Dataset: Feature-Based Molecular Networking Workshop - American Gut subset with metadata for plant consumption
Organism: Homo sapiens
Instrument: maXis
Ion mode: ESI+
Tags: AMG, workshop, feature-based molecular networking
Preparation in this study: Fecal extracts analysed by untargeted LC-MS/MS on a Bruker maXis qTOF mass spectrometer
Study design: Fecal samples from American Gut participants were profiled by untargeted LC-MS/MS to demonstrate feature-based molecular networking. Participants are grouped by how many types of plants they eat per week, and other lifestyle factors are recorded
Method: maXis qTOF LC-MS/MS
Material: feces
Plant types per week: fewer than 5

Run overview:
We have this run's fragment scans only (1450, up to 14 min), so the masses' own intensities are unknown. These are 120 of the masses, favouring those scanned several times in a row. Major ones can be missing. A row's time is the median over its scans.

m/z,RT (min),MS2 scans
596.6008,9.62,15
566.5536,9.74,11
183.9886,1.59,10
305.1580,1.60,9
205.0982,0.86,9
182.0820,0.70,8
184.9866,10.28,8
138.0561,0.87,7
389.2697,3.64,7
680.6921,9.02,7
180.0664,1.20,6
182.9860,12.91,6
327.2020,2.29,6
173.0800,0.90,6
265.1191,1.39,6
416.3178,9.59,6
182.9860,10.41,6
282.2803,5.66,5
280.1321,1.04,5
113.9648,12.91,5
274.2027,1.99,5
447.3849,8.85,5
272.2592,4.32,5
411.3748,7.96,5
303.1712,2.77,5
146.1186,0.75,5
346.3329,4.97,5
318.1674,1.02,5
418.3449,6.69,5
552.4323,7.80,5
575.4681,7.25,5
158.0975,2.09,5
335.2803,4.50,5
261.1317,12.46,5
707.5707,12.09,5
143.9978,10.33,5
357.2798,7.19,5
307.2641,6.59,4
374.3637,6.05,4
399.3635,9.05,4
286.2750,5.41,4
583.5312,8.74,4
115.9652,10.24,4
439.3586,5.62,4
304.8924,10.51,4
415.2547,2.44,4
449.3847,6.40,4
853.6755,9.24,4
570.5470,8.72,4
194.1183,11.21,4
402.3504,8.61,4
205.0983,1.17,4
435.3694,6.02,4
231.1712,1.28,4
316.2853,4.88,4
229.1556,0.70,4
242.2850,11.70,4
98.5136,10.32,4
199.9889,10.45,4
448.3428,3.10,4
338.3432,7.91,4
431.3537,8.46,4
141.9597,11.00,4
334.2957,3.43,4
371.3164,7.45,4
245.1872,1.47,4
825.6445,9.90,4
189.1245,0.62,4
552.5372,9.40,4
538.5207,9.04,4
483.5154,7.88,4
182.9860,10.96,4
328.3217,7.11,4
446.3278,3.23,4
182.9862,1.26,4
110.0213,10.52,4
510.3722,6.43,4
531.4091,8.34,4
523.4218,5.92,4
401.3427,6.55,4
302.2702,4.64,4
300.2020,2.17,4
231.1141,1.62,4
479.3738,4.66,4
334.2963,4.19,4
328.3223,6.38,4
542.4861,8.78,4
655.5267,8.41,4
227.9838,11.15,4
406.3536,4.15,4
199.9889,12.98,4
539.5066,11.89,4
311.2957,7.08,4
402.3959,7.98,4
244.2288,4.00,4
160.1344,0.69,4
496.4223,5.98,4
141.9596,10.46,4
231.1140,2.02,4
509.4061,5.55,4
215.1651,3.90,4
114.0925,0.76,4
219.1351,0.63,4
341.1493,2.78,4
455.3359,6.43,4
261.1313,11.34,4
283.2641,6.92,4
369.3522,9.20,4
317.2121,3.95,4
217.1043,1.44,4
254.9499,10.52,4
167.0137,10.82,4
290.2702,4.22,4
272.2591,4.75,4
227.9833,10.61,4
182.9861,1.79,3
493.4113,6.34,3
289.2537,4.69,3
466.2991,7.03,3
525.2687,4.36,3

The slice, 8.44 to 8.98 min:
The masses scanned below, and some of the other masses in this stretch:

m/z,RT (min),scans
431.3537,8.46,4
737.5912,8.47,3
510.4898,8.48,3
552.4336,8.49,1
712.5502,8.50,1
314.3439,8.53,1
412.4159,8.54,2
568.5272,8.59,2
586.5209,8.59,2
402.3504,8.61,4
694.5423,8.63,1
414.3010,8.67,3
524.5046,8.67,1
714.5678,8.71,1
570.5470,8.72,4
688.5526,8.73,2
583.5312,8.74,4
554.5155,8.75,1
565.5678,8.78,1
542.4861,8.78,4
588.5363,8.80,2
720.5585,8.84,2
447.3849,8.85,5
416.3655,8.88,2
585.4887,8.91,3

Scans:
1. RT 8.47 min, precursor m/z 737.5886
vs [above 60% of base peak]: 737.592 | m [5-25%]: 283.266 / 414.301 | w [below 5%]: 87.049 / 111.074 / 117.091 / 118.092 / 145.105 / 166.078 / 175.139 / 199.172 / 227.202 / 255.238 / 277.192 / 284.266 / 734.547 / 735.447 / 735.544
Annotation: No annotation.

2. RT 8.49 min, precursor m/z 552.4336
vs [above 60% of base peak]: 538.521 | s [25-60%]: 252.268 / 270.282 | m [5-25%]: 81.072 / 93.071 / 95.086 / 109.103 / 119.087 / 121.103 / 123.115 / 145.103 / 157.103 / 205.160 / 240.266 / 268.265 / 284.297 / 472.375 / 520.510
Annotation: By mass alone: 145.103 C11H13+, 119.087 C9H11+, 95.086 C7H11+, 93.071 C7H9+.

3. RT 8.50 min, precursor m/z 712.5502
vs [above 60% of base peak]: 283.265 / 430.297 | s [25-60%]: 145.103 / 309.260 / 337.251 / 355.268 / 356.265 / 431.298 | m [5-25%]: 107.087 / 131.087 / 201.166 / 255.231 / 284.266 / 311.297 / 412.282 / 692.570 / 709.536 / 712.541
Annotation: By mass alone: 145.103 C11H13+, 107.087 C8H11+.

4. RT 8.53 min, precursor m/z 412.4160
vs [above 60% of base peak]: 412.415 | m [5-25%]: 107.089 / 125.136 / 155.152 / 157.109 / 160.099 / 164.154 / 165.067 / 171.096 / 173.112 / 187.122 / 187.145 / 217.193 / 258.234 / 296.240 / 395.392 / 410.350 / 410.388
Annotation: Tentative composition C26H54NO2+.

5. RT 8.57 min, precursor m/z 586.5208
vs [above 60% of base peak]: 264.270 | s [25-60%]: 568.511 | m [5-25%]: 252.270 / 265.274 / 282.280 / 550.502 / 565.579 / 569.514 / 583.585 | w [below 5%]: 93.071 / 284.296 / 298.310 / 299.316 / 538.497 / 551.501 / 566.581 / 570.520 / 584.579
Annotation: Candidate ion formulas, none certain: C38H68NO3+, score 0.94. The first would be C38H67NO3 as [M+H]+. If C38H68NO3+: fragment formulas: 568.511 C38H66NO2+, 550.502 C38H64NO+, 282.280 C18H36NO+, 264.270 C18H34N+, 252.270 C17H34N+. Mass differences fit H2O to 568.511.

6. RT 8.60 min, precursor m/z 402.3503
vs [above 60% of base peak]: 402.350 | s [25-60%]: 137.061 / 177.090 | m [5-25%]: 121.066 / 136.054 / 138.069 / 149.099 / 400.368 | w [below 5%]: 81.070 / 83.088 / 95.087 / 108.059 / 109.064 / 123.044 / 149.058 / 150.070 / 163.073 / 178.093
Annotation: By mass alone: 121.066 C8H9O+, 81.070 C6H9+.

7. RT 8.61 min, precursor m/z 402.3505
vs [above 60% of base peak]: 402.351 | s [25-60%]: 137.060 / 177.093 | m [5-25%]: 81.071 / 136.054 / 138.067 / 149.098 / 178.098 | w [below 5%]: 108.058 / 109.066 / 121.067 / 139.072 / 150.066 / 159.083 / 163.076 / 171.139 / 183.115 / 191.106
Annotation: By mass alone: 138.067 C6H8N3O+, 109.066 C7H9O+.

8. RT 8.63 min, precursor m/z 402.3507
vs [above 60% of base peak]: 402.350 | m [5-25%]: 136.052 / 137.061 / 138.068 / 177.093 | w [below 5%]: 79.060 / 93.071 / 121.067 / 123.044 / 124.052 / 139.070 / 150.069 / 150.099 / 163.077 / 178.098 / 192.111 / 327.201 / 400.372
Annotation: Candidate ion formulas, none certain: C23H49NO2P+, score 0.09.

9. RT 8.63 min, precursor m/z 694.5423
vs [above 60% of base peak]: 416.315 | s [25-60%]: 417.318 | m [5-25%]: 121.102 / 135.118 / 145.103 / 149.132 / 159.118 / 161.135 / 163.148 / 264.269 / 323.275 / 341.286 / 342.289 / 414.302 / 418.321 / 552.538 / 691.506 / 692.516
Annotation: C44H72NO5+; most likely C44H71NO5 as [M+H]+. No structure assigned.

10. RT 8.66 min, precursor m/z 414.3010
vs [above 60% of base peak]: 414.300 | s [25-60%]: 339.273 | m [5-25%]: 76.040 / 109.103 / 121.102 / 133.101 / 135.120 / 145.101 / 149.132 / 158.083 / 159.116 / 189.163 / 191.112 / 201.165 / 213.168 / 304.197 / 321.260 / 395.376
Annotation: Composition C26H40NO3+; not identified further. Possibly formed in the source.

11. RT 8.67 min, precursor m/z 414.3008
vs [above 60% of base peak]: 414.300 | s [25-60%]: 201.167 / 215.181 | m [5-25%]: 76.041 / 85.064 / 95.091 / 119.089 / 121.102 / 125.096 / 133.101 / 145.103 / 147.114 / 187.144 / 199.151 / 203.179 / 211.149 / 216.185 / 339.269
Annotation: Mass differences fit C2H5NO2 to 339.269. By mass alone: 133.101 C10H13+, 121.102 C9H13+, 76.041 C2H6NO2+.

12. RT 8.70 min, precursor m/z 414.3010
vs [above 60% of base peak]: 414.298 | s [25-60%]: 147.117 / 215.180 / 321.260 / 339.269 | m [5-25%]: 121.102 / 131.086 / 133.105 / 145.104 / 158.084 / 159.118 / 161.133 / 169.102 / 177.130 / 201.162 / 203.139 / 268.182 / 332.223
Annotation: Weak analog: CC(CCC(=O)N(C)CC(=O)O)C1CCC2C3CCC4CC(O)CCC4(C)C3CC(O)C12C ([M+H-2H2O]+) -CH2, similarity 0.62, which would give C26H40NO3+. Mass differences fit C2H5NO2 to 339.269. By mass alone: 169.102 C13H13+, 161.133 C12H17+, 159.118 C12H15+, 147.117 C11H15+, 131.086 C10H11+, 121.102 C9H13+.

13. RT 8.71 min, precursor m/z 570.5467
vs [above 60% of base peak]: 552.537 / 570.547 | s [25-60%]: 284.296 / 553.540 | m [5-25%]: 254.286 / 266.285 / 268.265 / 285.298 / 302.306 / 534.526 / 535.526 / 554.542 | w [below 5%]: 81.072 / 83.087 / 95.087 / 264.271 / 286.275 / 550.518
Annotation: A weak lead: Cer 35:0;O3, C35H71NO4, [M+H]+.
Fragment ions: 570.547 precursor | 552.537 C35H70NO3+ (loss of H2O) | 534.526 C35H68NO2+ (loss of 2 H2O) | 302.306 C18H40NO2+ | 284.296 C18H38NO+ | 268.265 C17H34NO+ | 266.285 C18H36N+ | 254.286 C17H36N+

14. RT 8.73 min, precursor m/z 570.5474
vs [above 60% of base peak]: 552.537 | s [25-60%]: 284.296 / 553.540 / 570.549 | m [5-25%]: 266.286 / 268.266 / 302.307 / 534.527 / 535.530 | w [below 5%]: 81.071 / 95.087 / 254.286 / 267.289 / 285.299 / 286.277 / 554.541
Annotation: A weak lead: Cer 35:0;O3, C35H71NO4, [M+H]+.
Fragment ions: 552.537 C35H70NO3+ (loss of H2O) | 534.527 C35H68NO2+ (loss of 2 H2O) | 302.307 C18H40NO2+ | 284.296 C18H38NO+ | 268.266 C17H34NO+ | 266.286 C18H36N+

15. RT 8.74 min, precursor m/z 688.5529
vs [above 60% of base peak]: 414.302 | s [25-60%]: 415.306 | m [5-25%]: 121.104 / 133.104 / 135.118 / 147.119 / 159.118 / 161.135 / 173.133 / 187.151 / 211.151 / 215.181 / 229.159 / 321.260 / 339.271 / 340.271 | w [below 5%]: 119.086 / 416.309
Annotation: [M+H]+ of C42H73NO6; a weak lead is CCCCCCCCCCCCCCCC(=O)OC1CCC2(C)C(CCC3C2CC(O)C2(C)C(C(C)CCC(=O)NCC(=O)O)CCC32)C1 or something close to it. Likely class: Steroids and steroid derivatives.
Fragment ions: 414.302 C26H40NO3+ | 339.271 C24H35O+ | 321.260 C24H33+ | 229.159 C16H21O+ | 215.181 C16H23+ | 173.133 C13H17+ | 159.118 C12H15+ | 135.118 C10H15+ | 119.086 C9H11+
Possible structures for C42H73NO6 [M+H]+ (probability): 0.38 CCCCCCCCCCCCCCCC(=O)OC1CCC2(C)C(CCC3C2CC(O)C2(C)C(C(C)CCC(=O)NCC(=O)O)CCC32)C1 | 0.07 CCCCCCCCCCCCCCCC(=O)OC1CC2C(CCC3CC(O)CCC32C)C2CCC(C(C)CCC(=O)NCC(=O)O)C12C (in silico) | 0.03 CCCCCCCCCCCCCCCC(=O)OC1CC2CC(O)CCC2(C)C2CCC3(C)C(C(C)CCC(=O)NCC(=O)O)CCC3C12 (in silico) | 0.52 not listed

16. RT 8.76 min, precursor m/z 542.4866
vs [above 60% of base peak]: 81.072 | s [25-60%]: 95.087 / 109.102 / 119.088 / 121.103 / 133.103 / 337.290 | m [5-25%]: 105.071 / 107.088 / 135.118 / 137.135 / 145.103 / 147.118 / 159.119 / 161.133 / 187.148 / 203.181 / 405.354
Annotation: By mass alone: 161.133 C12H17+, 159.119 C12H15+, 147.118 C11H15+, 145.103 C11H13+, 135.118 C10H15+, 121.103 C9H13+, 109.102 C8H13+, 105.071 C8H9+, 95.087 C7H11+.

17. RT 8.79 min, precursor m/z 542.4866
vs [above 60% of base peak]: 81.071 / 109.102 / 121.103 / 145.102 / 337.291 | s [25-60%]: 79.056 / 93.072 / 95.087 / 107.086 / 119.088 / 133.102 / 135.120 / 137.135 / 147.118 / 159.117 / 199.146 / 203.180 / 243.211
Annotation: By mass alone: 147.118 C11H15+, 145.102 C11H13+, 133.102 C10H13+, 109.102 C8H13+, 107.086 C8H11+, 81.071 C6H9+.

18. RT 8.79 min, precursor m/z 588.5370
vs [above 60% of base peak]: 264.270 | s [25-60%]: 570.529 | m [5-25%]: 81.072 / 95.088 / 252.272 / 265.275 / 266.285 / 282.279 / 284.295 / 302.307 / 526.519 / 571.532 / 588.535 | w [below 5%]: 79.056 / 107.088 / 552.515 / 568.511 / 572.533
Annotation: Candidate ion formulas, none certain: C38H70NO3+, score 0.96. The first would be C38H69NO3 as [M+H]+. If C38H70NO3+: assigned product ions: 570.529 C38H68NO2+, 552.515 C38H66NO+, 302.307 C18H40NO2+, 282.279 C18H36NO+, 266.285 C18H36N+, 264.270 C18H34N+. Mass differences fit H2O to 570.529.

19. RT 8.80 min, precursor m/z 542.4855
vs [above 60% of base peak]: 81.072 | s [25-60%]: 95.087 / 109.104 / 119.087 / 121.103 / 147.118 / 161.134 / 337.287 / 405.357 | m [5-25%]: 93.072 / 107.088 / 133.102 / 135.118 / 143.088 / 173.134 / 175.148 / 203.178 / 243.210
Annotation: By mass alone: 173.134 C13H17+, 161.134 C12H17+, 147.118 C11H15+, 135.118 C10H15+, 133.102 C10H13+, 121.103 C9H13+.

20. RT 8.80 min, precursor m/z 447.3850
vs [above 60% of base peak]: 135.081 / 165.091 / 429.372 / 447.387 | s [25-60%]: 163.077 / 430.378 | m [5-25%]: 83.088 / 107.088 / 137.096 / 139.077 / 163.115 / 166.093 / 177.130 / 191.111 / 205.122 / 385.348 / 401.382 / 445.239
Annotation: Composition C29H51O3+; not identified further. A better scan would help confirm this.

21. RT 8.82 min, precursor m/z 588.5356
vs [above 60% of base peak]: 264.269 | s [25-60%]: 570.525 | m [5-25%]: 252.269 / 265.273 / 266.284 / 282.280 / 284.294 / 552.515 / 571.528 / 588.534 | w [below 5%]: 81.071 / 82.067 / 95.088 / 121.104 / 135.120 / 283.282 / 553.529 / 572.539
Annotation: A weak lead: Cer 38:4;O2, C38H69NO3, [M+H]+.
Fragment ions: 588.534 precursor | 570.525 C38H68NO2+ (loss of H2O) | 552.515 C38H66NO+ (loss of 2 H2O) | 282.280 C18H36NO+ | 266.284 C18H36N+ | 264.269 C18H34N+ | 252.269 C17H34N+ | 81.071 C6H9+

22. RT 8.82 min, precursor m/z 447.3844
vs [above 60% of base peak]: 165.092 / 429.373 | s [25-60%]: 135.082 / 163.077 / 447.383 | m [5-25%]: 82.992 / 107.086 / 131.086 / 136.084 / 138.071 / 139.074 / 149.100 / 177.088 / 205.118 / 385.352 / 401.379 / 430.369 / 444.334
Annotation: C29H51O3+; most likely C29H50O3 as [M+H]+. No structure assigned. Likely class: Prenol lipids.
Fragment ions: 447.383 precursor | 429.373 C29H49O2+ (loss of H2O) | 401.379 C28H49O+ (loss of CH2O2) | 165.092 C10H13O2+ | 163.077 C10H11O2+ | 135.082 C9H11O+ | 131.086 C10H11+ | 107.086 C8H11+
Possible structures for C29H50O3 [M+H]+ (probability): 0.50 Tocopherylquinone, CC1=C(C)C(=O)C(CCC(C)(O)CCCC(C)CCCC(C)CCCC(C)C)=C(C)C1=O | 0.06 CC1=C(C)C(=O)C2(CCC(C)CCCC(C)CCCC(C)CCCC(C)C)OC2(C)C1=O | 0.06 CC1=C(C)C2=C(CCC(C)(CCCC(C)CCCC(C)CCCC(C)C)O2)C(C)(O)C1=O | 0.05 Cc1c(O)c(C)c2c(c1CO)OC(C)(CCCC(C)CCCC(C)CCCC(C)C)CC2 | 0.04 CC1=C(C)C(C)(O)C(=O)C2=C1OC(C)(CCCC(C)CCCC(C)CCCC(C)C)CC2 | 0.29 not listed

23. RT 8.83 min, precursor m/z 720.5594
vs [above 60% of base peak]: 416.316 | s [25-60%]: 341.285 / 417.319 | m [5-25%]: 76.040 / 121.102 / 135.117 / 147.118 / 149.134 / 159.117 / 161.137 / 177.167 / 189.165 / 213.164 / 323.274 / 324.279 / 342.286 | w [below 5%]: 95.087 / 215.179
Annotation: [M+H]+ of C46H73NO5; a weak lead is CCC=CCC=CCC=CCC=CCCCCCCC(=O)OC1CCC2(C)C(CCC3C2CCC2(C)C(C(C)CCC(=O)NCC(=O)O)CCC32)C1 or something close to it. Likely class: Steroids and steroid derivatives.
Fragment ions: 416.316 C26H42NO3+ | 341.285 C24H37O+ | 323.274 C24H35+ | 213.164 C16H21+ | 189.165 C14H21+ | 159.117 C12H15+ | 147.118 C11H15+ | 135.117 C10H15+ | 121.102 C9H13+ | 95.087 C7H11+ | 76.040 C2H6NO2+

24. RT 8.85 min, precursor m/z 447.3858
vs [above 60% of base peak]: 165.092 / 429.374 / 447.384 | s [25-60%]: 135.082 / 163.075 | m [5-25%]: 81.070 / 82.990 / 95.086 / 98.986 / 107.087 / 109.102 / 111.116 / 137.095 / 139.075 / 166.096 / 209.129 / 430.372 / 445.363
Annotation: Tentative composition C29H51O3+. Likely class: Prenol lipids.
Fragment ions: 447.384 precursor | 429.374 C29H49O2+ (loss of H2O) | 165.092 C10H13O2+ | 163.075 C10H11O2+ | 135.082 C9H11O+ | 109.102 C8H13+ | 107.087 C8H11+ | 95.086 C7H11+ | 81.070 C6H9+
Possible structures for C29H50O3 [M+H]+ (probability): 0.47 Tocopherylquinone, CC1=C(C)C(=O)C(CCC(C)(O)CCCC(C)CCCC(C)CCCC(C)C)=C(C)C1=O | 0.04 Cc1c(O)c(C)c2c(c1CO)OC(C)(CCCC(C)CCCC(C)CCCC(C)C)CC2 | 0.04 13-hydroxy-alpha-tocopherol, Cc1c(C)c2c(c(C)c1O)CCC(C)(CCCC(C)CCCC(C)CCCC(C)CO)O2 | 0.45 not listed

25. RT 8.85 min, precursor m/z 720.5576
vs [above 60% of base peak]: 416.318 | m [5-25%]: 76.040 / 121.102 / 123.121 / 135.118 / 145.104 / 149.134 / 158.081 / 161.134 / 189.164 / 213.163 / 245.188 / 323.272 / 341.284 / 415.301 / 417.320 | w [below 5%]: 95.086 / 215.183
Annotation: [M+H]+ of C46H73NO5; a weak lead is CCC=CCC=CCC=CCC=CCCCCCCC(=O)OC1CCC2(C)C(CCC3C2CCC2(C)C(C(C)CCC(=O)NCC(=O)O)CCC32)C1 or something close to it. Likely class: Steroids and steroid derivatives.
Fragment ions: 416.318 C26H42NO3+ | 415.301 C30H39O+ | 341.284 C24H37O+ | 161.134 C12H17+ | 158.081 C7H12NO3+ | 149.134 C11H17+ | 135.118 C10H15+ | 121.102 C9H13+ | 95.086 C7H11+ | 76.040 C2H6NO2+

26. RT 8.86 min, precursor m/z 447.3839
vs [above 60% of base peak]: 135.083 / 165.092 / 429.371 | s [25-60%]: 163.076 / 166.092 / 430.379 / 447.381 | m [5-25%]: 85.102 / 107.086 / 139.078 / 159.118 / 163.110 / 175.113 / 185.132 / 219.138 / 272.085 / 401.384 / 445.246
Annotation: Composition C29H51O3+; not identified further. A better scan would help confirm this.

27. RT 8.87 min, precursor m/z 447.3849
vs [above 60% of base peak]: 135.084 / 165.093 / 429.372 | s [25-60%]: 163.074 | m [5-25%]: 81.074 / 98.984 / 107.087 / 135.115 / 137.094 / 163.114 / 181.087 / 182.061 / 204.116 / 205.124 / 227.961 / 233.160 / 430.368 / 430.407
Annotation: By mass alone: 107.087 C8H11+.

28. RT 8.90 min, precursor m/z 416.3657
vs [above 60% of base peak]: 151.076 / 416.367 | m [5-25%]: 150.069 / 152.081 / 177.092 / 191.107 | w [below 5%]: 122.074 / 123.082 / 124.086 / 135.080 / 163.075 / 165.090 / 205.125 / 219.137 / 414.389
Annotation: Candidate ion formulas, none certain: C24H51NO2P+, score 0.13. By mass alone: 123.082 C8H11O+.

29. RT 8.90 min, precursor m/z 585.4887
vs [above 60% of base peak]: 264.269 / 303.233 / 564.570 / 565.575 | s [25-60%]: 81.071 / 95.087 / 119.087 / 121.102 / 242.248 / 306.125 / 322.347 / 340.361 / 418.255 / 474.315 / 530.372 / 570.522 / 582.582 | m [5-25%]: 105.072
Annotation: Tentative composition C38H65O4+. Much of the strong signal is not assigned to this ion.

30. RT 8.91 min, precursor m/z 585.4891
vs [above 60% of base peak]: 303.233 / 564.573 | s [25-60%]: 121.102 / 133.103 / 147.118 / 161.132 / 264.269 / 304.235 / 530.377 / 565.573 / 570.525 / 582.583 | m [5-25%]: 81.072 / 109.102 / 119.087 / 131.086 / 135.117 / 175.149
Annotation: Tentative composition C38H65O4+.
Fragment ions: 303.233 C20H31O2+ | 175.149 C13H19+ | 161.132 C12H17+ | 147.118 C11H15+ | 135.117 C10H15+ | 133.103 C10H13+ | 131.086 C10H11+ | 121.102 C9H13+ | 119.087 C9H11+ | 109.102 C8H13+

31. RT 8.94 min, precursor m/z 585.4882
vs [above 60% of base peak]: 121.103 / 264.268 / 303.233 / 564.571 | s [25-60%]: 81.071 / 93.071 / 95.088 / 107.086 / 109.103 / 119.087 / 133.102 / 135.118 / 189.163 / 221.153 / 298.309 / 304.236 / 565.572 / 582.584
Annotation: Tentative composition C38H65O4+. Much of the strong signal is not assigned to this ion.

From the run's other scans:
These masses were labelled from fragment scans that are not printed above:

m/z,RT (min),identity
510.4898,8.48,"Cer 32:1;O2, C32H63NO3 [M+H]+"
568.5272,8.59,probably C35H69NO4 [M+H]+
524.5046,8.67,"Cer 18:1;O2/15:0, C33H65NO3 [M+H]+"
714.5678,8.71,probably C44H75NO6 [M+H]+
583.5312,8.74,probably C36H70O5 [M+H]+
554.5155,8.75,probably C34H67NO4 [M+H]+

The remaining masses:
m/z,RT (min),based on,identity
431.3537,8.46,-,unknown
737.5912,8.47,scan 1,unknown
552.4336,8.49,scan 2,unknown
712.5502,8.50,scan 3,unknown
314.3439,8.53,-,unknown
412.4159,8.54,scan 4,tentatively C26H54NO2+
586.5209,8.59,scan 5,unknown
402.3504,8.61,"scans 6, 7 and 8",unknown
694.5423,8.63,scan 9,probably C44H71NO5 [M+H]+
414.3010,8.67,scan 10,probably C26H40NO3+
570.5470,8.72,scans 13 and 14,"tentatively Cer 35:0;O3, C35H71NO4 [M+H]+"
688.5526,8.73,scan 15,"tentatively CCCCCCCCCCCCCCCC(=O)OC1CCC2(C)C(CCC3C2CC(O)C2(C)C(C(C)CCC(=O)NCC(=O)O)CCC32)C1 or an isomer, C42H73NO6 [M+H]+"
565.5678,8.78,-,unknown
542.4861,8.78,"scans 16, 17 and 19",unknown
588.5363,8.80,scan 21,"tentatively Cer 38:4;O2, C38H69NO3 [M+H]+"
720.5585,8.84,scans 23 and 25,"tentatively CCC=CCC=CCC=CCC=CCCCCCCC(=O)OC1CCC2(C)C(CCC3C2CCC2(C)C(C(C)CCC(=O)NCC(=O)O)CCC32)C1 or an isomer, C46H73NO5 [M+H]+"
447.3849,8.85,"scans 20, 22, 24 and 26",probably C29H50O3 [M+H]+
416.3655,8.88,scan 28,unknown
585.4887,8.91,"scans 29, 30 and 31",tentatively C38H65O4+ (the spectrum may be mixed)